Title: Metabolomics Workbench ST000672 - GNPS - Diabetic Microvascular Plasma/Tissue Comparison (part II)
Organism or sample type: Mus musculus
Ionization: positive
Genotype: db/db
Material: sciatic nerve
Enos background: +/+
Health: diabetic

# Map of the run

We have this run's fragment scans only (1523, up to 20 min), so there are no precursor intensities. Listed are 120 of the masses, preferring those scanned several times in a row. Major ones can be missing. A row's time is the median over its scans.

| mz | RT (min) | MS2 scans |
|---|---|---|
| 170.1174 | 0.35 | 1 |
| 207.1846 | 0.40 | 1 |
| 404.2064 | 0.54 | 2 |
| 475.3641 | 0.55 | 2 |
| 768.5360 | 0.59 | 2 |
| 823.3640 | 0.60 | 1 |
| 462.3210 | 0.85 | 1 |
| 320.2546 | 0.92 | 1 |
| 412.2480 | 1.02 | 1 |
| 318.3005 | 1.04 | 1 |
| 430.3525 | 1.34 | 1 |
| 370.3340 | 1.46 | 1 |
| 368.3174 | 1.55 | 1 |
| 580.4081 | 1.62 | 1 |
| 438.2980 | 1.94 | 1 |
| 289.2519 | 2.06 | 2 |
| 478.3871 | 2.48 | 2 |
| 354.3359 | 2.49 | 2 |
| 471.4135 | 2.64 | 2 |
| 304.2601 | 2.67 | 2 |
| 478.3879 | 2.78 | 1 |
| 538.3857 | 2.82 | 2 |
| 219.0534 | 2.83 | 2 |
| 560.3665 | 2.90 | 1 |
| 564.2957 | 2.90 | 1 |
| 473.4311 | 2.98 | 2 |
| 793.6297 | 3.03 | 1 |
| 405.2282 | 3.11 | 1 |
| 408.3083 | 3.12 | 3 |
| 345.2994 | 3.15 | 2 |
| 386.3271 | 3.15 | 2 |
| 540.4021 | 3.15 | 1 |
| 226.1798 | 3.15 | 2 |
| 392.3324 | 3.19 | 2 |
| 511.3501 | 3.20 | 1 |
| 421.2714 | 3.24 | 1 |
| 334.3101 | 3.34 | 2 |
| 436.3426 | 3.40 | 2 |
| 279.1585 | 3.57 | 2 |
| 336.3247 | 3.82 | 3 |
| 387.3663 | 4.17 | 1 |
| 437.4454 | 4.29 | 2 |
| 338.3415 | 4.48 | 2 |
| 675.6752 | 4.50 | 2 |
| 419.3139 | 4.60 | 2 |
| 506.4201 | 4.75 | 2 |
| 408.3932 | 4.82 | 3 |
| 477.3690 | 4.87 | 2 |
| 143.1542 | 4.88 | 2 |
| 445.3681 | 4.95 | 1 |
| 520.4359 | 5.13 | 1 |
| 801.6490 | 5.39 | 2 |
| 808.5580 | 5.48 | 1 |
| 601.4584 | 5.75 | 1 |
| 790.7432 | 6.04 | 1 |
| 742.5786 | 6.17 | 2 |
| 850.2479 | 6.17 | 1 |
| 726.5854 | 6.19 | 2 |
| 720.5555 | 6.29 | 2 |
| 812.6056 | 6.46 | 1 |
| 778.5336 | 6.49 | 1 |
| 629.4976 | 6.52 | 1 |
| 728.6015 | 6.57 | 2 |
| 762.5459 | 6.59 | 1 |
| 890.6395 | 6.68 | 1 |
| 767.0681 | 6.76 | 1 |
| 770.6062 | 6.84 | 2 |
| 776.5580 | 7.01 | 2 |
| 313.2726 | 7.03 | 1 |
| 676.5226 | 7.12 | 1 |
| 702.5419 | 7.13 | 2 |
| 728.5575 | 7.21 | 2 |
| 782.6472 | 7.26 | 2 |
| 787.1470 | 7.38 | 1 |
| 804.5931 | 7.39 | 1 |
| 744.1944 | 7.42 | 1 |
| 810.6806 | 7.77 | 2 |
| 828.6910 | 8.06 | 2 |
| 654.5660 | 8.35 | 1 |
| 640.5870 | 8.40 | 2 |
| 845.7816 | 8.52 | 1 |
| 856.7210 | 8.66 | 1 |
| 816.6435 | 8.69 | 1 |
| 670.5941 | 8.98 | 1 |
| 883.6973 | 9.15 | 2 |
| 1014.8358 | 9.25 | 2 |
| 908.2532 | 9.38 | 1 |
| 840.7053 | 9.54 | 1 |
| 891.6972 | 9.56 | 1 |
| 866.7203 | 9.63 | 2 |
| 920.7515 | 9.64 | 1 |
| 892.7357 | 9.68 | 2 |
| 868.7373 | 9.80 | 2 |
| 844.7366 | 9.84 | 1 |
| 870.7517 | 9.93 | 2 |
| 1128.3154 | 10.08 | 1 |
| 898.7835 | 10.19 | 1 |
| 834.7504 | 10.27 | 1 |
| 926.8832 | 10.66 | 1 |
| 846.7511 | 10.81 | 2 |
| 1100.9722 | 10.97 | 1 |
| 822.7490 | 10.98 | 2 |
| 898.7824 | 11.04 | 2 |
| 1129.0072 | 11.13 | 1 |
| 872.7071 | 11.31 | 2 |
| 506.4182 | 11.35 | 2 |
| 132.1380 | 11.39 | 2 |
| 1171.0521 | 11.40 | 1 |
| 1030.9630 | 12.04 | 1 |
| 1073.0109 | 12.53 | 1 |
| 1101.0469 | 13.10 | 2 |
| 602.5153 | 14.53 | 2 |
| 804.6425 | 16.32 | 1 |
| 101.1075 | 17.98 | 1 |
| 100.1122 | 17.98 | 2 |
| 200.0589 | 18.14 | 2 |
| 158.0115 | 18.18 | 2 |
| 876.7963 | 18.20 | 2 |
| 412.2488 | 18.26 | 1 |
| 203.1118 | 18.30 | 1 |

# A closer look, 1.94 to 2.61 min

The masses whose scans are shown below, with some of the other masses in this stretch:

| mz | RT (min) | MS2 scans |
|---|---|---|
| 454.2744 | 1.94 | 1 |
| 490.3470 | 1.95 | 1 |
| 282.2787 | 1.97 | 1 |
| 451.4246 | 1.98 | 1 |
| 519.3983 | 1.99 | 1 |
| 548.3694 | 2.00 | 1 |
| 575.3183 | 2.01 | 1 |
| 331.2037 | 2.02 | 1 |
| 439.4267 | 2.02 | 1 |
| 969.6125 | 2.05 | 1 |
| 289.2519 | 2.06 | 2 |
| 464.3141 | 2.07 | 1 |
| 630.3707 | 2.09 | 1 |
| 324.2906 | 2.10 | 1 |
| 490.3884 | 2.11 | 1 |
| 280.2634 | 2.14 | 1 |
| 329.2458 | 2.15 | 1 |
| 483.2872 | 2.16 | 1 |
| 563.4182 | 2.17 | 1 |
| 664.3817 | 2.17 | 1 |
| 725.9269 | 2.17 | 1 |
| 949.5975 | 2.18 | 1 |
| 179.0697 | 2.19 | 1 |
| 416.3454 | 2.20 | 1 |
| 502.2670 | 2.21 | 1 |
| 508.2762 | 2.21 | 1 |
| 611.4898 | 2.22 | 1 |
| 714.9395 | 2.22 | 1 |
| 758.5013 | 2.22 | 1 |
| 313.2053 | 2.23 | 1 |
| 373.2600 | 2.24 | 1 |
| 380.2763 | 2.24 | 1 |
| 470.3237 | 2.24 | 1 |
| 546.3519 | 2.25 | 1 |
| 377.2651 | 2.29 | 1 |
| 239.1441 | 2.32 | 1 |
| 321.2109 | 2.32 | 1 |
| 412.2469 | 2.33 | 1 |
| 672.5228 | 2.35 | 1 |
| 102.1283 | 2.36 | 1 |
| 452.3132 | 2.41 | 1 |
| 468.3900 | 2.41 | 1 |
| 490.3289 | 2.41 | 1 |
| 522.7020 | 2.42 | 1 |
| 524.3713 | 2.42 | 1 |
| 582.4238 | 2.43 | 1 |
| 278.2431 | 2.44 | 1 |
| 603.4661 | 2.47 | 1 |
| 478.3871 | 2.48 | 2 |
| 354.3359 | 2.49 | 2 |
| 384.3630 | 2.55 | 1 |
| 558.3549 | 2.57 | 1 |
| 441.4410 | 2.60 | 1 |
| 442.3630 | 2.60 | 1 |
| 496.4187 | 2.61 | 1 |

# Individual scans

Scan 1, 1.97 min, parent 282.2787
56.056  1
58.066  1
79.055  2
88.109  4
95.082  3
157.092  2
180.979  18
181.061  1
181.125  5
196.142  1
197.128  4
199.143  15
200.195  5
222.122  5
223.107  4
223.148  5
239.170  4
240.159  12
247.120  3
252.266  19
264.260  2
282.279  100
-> Tentative composition C18H36NO+.

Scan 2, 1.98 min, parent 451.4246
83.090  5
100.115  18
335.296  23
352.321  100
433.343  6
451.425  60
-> Tentative formulas, best first: C28H55N2O2+, score 0.44.

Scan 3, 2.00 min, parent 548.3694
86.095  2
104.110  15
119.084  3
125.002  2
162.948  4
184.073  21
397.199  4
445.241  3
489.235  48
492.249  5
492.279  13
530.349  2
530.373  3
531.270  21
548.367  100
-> Ion formula C28H55NO7P+; adduct and structure open. This scan alone may not settle the call.

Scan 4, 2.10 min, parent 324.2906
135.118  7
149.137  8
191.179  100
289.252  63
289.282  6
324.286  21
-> C20H38NO2+; most likely C20H34O2 as [M+NH4]+. No structure assigned.
Annotated peaks: 191.179 C14H23+; 289.252 C20H33O+ (H2O + NH3 lost); 324.286 C20H38NO2+ precursor

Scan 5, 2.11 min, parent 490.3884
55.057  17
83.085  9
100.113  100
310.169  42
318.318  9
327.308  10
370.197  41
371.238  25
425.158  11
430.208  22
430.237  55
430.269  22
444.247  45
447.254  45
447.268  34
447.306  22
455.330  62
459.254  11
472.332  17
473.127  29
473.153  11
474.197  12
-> Fragments with one fitting formula: 100.113 C6H14N+, 83.085 C6H11+.

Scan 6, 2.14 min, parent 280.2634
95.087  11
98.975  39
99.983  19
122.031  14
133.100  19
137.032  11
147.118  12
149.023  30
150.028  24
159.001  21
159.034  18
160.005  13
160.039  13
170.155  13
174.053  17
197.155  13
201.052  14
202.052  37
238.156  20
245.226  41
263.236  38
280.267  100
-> Mass differences fit H2O + NH3 to 245.226.

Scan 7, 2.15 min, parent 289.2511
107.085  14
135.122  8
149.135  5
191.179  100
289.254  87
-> Comes out with scan 4, and together they fit one molecule, C20H34O2, as [M+NH4]+ there and [M+H-H2O]+ here. So this ion is probably C20H33O+.
Annotated peaks: 107.085 C8H11+; 191.179 C14H23+ (C6H10O lost); 289.254 C20H33O+ precursor

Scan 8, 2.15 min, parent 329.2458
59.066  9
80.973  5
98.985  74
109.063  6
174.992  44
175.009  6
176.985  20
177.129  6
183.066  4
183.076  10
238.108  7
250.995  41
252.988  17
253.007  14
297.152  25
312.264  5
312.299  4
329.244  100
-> Comes out with scan 4, and together they fit one molecule, C20H34O2, as [M+NH4]+ there and [M+Na]+ here. The ion is then C20H34NaO2+.

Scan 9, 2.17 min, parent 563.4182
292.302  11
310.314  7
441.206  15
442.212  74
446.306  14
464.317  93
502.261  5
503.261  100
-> Tentative composition C29H60N2O6P+.

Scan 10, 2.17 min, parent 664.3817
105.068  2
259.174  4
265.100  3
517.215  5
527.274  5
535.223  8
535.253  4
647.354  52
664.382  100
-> Mass differences fit NH3 to 647.354.

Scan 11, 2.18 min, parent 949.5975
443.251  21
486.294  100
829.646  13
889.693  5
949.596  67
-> Tentative composition C46H92N2NaO12P2+. Another ion of the same compound would help confirm this.

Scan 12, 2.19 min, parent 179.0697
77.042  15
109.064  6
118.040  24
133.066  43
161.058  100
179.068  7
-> Ion formula C10H11O3+; adduct and structure open. Possibly formed in the source.

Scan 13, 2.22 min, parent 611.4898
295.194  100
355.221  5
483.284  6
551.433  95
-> Tentative formulas, best first: C35H68N2O4P+, score 0.81. If right, neutral C35H67N2O4P, [M+H]+.

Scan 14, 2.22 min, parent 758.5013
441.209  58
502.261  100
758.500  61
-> Tentative formulas, best first: C40H72NO12+, score 0.15.

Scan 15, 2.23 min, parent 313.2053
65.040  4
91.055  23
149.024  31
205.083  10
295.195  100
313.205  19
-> Mass differences fit H2O to 295.195. Fragments with one fitting formula: 91.055 C7H7+. Often a marker: 91.055 (benzyl or tropylium); isomers are possible.

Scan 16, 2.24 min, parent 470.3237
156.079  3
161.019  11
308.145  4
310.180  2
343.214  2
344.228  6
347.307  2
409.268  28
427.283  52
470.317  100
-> Tentative formulas, best first: C22H49NO7P+, score 0.20.

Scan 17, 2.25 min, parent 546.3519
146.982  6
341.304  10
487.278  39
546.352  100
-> Likely the lipid LPC 18:0 (C26H54NO7P, [M+Na]+).
Annotated peaks: 146.982 C2H5NaO4P+; 341.304 C21H41O3+; 487.278 C23H45NaO7P+ (C3H9N lost); 546.352 C26H54NNaO7P+ precursor

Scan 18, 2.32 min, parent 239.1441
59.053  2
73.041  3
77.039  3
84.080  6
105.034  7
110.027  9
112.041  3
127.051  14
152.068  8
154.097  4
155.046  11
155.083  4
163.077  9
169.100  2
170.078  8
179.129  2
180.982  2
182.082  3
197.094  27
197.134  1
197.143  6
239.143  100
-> Fragments with one fitting formula: 77.039 C6H5+.

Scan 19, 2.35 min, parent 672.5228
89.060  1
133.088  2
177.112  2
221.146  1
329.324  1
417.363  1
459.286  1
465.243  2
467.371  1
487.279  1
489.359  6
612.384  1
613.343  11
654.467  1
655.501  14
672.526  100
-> Mass differences fit NH3 to 655.501. Fragments with one fitting formula: 89.060 C4H9O2+.

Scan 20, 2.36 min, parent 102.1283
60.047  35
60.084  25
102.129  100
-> Tentative composition C6H16N+.

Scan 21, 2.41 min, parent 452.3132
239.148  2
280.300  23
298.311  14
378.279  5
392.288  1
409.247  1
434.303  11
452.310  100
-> Tentatively the lipid LPE O-17:1 (C22H46NO6P, [M+H]+).
Annotated peaks: 280.300 C19H38N+; 298.311 C19H40NO+; 378.279 C19H41NO4P+ (C3H6O2 lost); 434.303 C22H45NO5P+ (H2O lost); 452.310 C22H47NO6P+ precursor

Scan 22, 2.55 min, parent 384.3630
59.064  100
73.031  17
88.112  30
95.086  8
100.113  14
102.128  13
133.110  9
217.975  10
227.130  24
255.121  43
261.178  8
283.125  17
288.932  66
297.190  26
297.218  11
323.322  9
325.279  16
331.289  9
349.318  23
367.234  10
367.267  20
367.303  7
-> Fragments with one fitting formula: 102.128 C6H16N+, 100.113 C6H14N+, 95.086 C7H11+, 88.112 C5H14N+.

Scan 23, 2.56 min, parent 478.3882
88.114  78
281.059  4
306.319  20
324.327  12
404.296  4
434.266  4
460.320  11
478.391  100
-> Ion formula C29H52NO4+; adduct and structure open. This scan alone may not settle the call.

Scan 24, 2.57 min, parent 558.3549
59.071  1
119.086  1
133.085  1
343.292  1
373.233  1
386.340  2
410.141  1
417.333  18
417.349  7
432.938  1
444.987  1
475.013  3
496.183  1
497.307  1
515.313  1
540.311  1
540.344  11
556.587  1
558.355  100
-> Tentative composition C29H53NO7P+. This scan alone may not settle the call.

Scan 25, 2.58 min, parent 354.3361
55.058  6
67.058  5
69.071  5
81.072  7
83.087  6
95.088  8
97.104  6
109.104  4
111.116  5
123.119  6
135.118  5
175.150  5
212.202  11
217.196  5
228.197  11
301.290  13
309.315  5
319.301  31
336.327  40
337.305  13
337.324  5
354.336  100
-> Ion formula C22H44NO2+; adduct and structure open. This scan alone may not settle the call.
Annotated peaks: 69.071 C5H9+; 111.116 C8H15+; 212.202 C13H26NO+; 228.197 C13H26NO2+; 301.290 C22H37+ (2 H2O + NH3 lost); 309.315 C21H41O+ (CH3NO lost); 319.301 C22H39O+ (H2O + NH3 lost); 336.327 C22H42NO+ (H2O lost); 354.336 C22H44NO2+ precursor

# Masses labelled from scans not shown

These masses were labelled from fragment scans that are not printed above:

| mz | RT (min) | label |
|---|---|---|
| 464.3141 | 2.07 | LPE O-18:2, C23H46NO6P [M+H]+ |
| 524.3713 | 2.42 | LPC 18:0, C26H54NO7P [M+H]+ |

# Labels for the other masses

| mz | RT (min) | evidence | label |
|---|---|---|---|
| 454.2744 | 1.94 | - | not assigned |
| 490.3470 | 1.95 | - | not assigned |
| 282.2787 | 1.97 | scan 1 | tentatively C18H36NO+ |
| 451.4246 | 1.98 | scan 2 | not assigned |
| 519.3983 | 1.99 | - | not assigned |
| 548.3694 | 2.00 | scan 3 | probably C28H55NO7P+ |
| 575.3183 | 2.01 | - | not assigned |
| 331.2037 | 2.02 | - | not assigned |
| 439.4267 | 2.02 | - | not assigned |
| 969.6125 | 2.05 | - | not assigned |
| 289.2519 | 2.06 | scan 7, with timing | probably [M+H-H2O]+ of the molecule that gives 324.2906 (C20H34O2) |
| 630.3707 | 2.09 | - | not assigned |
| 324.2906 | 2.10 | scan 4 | probably C20H34O2 [M+NH4]+ |
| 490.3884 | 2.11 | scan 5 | not assigned |
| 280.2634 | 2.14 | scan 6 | not assigned |
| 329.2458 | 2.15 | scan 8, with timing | probably [M+Na]+ of the molecule that gives 324.2906 (C20H34O2) |
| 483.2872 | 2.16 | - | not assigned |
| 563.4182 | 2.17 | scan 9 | tentatively C29H60N2O6P+ |
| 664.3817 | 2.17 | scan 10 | not assigned |
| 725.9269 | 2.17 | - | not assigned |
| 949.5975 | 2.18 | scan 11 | tentatively C46H92N2NaO12P2+ |
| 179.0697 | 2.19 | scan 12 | probably C10H11O3+ |
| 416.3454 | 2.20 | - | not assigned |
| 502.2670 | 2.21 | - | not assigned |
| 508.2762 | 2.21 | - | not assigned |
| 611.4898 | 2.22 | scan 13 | not assigned |
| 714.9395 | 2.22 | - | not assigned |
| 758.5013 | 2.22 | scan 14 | not assigned |
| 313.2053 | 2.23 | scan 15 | not assigned |
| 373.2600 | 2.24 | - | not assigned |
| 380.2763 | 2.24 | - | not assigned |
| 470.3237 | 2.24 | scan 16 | not assigned |
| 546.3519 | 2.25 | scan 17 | likely LPC 18:0, C26H54NO7P [M+Na]+ |
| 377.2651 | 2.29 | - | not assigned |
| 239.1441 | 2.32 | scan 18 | not assigned |
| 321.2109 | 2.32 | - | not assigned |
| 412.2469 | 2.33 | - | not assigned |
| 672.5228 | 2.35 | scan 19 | not assigned |
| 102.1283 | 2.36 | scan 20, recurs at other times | tentatively C6H16N+ (perhaps background, or a peak's tail) |
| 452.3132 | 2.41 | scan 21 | tentatively LPE O-17:1, C22H46NO6P [M+H]+ |
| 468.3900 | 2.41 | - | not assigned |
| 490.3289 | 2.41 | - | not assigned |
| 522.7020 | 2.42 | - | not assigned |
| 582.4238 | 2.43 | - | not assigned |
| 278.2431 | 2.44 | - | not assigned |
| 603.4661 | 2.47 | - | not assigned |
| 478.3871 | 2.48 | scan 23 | probably C29H52NO4+ |
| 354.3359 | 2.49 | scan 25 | probably C22H44NO2+ |
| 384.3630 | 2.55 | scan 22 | not assigned |
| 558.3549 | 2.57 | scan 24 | tentatively C29H53NO7P+ |
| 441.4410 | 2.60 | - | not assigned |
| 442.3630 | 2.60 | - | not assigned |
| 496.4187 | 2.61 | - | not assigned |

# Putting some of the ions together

- At 2.10 min, 3 masses probably come from one molecule, C20H34O2: 324.2906 [M+NH4]+, 329.2458 [M+Na]+ and 289.2519 [M+H-H2O]+.